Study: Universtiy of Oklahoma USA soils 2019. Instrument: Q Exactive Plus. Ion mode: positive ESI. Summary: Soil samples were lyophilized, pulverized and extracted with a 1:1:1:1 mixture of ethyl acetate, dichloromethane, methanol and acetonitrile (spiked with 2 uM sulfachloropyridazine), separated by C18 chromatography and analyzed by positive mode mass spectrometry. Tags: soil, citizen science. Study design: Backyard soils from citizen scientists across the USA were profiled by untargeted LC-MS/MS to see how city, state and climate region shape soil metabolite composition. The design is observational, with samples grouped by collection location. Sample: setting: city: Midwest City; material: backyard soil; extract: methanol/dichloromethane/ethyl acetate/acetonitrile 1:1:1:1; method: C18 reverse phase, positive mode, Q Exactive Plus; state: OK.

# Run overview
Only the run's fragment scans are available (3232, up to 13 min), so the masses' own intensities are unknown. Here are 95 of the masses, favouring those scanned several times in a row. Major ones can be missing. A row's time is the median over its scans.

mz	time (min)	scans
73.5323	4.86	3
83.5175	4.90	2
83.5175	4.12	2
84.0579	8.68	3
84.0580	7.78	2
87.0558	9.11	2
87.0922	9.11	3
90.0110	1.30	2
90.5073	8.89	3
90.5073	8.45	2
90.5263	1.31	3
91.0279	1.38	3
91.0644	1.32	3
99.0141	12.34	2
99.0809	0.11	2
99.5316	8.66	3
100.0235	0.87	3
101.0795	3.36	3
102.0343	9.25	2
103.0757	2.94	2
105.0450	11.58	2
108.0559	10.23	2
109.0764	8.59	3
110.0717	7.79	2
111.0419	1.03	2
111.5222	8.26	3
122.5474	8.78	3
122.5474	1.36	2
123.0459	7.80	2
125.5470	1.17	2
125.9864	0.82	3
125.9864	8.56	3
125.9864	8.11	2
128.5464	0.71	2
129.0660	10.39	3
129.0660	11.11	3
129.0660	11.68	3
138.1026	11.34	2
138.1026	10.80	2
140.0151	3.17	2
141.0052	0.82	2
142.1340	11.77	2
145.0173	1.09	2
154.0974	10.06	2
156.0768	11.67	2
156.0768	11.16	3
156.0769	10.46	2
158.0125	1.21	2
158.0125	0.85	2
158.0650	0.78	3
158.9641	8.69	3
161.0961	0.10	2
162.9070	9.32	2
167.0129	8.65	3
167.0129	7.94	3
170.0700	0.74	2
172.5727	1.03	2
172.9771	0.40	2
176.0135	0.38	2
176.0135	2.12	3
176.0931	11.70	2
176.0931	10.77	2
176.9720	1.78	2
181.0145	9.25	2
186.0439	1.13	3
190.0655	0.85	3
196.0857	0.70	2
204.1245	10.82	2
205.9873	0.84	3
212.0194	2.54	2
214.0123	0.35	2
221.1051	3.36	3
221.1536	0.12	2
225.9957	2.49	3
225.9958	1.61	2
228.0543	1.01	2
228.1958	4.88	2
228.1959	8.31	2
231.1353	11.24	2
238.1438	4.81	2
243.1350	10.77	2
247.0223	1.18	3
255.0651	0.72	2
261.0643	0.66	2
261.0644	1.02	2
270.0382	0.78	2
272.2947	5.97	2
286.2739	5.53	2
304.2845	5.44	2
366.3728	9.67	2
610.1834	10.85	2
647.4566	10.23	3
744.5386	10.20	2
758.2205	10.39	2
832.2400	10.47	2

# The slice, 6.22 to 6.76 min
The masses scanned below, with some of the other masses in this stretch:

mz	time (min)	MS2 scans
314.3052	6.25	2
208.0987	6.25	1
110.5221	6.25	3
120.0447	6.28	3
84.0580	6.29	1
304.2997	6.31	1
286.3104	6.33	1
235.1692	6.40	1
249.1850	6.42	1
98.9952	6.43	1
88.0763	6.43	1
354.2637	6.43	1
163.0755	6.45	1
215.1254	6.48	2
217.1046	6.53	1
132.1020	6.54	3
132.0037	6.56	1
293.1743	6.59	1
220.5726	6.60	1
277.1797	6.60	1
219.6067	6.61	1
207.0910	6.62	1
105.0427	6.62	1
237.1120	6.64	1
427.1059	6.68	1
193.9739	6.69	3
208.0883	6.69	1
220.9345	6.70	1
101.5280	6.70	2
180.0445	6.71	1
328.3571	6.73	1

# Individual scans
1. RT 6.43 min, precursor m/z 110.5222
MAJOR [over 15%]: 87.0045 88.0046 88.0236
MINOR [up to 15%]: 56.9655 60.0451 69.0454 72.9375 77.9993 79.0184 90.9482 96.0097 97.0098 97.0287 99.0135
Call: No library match. No confident formula.

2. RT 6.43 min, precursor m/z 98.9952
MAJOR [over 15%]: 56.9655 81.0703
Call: Likely inorganic or metal-containing ion. This scan alone may not settle the call. Estimated probability 0.78.

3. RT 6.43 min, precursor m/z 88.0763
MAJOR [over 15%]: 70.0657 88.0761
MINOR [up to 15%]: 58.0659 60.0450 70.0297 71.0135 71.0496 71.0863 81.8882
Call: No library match. No confident formula. Neutral losses: H2O to 70.0657, C2H4 to 60.0450. By mass alone: 71.0496 C4H7O+, 70.0657 C4H8N+, 60.0450 C2H6NO+, 58.0659 C3H8N+. Possible markers: 70.0657 (proline immonium).

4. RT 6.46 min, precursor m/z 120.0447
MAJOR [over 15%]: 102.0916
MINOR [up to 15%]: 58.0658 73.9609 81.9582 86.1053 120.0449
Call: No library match. No confident formula. By mass alone: 58.0658 C3H8N+.

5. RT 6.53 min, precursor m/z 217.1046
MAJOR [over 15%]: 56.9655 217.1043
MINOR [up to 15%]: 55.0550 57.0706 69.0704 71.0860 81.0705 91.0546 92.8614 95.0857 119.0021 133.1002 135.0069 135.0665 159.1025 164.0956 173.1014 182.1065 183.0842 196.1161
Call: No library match. No confident formula. By mass alone: 91.0546 C7H7+, 81.0705 C6H9+, 71.0860 C5H11+, 57.0706 C4H9+, 55.0550 C4H7+.

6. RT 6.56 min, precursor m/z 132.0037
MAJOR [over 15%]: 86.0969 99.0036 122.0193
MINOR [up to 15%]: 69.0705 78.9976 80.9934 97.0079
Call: Likely magnesium adduct ion: MgC4H5O2Na+. Estimated probability 0.94.

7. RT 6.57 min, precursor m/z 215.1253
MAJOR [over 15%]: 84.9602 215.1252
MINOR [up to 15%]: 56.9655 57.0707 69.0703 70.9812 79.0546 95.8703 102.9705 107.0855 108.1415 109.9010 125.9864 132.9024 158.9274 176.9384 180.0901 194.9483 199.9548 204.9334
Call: Likely inorganic or metal-containing ion. Estimated probability 0.80.

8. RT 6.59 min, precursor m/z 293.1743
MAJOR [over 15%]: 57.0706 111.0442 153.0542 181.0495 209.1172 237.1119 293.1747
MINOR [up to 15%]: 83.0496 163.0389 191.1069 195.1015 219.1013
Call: Ion C17H25O4+, likely [M+H]+ of C17H24O4; structure open. Estimated probability 0.82.
Fragment ions: 57.0706 C4H9+ | 83.0496 C5H7O+ | 111.0442 C6H7O2+ | 153.0542 C8H9O3+ | 163.0389 C9H7O3+ | 181.0495 C9H9O4+ | 191.1069 C12H15O2+ | 195.1015 C11H15O3+ (C6H10O lost) | 209.1172 C12H17O3+ (C5H8O lost) | 219.1013 C13H15O3+ (C4H10O lost) | 237.1119 C13H17O4+ (C4H8 lost) | 293.1747 C17H25O4+ (precursor)

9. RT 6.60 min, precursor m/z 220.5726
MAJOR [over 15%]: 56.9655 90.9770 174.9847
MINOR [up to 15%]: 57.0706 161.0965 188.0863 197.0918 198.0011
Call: Likely inorganic or metal-containing ion. Estimated probability 0.80.

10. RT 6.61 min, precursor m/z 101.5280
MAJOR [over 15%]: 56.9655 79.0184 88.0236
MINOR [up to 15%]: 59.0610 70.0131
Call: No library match. No confident formula.

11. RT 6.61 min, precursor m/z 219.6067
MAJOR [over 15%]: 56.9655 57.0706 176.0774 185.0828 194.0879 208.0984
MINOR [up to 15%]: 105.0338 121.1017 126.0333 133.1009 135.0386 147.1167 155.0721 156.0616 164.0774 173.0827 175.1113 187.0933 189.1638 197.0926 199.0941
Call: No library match. No confident formula.

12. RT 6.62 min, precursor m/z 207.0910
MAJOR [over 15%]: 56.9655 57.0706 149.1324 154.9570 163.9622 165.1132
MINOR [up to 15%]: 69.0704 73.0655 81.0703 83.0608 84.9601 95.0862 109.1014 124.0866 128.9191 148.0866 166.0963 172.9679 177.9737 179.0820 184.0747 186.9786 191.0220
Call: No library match. No confident formula. By mass alone: 95.0862 C7H11+, 83.0608 C4H7N2+, 81.0703 C6H9+, 73.0655 C4H9O+, 69.0704 C5H9+, 57.0706 C4H9+.

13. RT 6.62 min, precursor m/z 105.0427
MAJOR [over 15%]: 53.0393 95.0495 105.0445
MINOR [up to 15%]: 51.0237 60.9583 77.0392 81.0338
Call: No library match. No confident formula. By mass alone: 53.0393 C4H5+.

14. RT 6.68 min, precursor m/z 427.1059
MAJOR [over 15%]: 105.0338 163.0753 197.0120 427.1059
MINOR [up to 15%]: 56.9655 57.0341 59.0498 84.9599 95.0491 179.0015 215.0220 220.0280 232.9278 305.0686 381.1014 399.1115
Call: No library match. Formula candidates: C22H20ClN2O5+ 0.58. Top candidate: [M+H]+ of C22H19ClN2O5. If C22H20ClN2O5+: fragments: 399.1115 C21H20ClN2O4+, 381.1014 C21H18ClN2O3+, 215.0220 C8H8ClN2O3+, 197.0120 C8H6ClN2O2+, 179.0015 C8H4ClN2O+, 163.0753 C10H11O2+, 105.0338 C7H5O+, 59.0498 C3H7O+, 57.0341 C3H5O+. Neutral losses: CH2O2 to 381.1014.

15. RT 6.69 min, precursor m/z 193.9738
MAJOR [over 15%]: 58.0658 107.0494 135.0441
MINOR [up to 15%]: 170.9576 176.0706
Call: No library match. No confident formula.

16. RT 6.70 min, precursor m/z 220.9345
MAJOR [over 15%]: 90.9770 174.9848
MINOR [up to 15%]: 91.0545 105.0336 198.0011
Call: Likely inorganic or metal-containing ion. This scan alone may not settle the call. Estimated probability 0.78.

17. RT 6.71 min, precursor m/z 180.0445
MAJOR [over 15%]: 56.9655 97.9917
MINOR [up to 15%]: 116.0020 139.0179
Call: Likely calcium adduct ion: CaC6H10N3O+. Estimated probability 0.90.

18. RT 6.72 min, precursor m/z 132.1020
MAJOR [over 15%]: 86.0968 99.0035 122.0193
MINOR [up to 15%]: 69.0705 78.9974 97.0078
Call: Ion C6H14NO2+, likely [M+H]+ of C6H13NO2; structure open. Much of the strong signal is not assigned to this ion.

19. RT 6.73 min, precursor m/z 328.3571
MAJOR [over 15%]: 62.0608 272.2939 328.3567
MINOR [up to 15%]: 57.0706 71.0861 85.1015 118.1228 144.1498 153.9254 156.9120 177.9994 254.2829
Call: Ion C21H46NO+, likely [M+H]+ of C21H45NO; structure open. Estimated probability 0.95. Class: Organonitrogen compounds.
Fragment ions: 57.0706 C4H9+ | 62.0608 C2H8NO+ | 71.0861 C5H11+ | 85.1015 C6H13+ | 118.1228 C6H16NO+ | 328.3567 C21H46NO+ (precursor)

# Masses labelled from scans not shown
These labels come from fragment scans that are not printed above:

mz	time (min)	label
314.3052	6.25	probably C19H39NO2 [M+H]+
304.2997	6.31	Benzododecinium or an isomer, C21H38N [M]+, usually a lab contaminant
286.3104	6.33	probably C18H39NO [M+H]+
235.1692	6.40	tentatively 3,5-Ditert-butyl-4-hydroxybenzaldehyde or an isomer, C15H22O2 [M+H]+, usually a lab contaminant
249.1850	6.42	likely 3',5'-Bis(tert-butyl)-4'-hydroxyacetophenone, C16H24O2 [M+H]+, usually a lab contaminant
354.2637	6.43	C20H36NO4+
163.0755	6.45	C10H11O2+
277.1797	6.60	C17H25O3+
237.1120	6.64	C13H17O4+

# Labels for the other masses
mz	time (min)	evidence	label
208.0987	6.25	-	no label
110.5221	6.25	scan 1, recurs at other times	no label (perhaps background, or a peak's tail)
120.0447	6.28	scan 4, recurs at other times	no label (perhaps background, or a peak's tail)
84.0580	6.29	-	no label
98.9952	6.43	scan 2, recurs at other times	probably an inorganic or metal-containing ion (perhaps background, or a peak's tail)
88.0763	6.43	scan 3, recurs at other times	no label (perhaps background, or a peak's tail)
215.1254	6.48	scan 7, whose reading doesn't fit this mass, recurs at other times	no label (perhaps background, or a peak's tail)
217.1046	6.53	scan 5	no label
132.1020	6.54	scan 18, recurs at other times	probably C6H13NO2 [M+H]+ (the spectrum may be mixed) (perhaps background, or a peak's tail)
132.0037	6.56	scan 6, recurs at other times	probably a magnesium adduct ion (perhaps background, or a peak's tail)
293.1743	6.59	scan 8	probably C17H24O4 [M+H]+
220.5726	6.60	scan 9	probably an inorganic or metal-containing ion
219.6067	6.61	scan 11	no label
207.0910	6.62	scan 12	no label
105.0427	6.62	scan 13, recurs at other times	no label (perhaps background, or a peak's tail)
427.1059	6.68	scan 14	no label
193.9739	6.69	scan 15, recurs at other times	no label (perhaps background, or a peak's tail)
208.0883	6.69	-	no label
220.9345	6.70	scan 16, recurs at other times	probably an inorganic or metal-containing ion (perhaps background, or a peak's tail)
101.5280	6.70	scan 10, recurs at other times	no label (perhaps background, or a peak's tail)
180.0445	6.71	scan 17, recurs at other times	probably a calcium adduct ion (perhaps background, or a peak's tail)
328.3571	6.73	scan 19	probably C21H45NO [M+H]+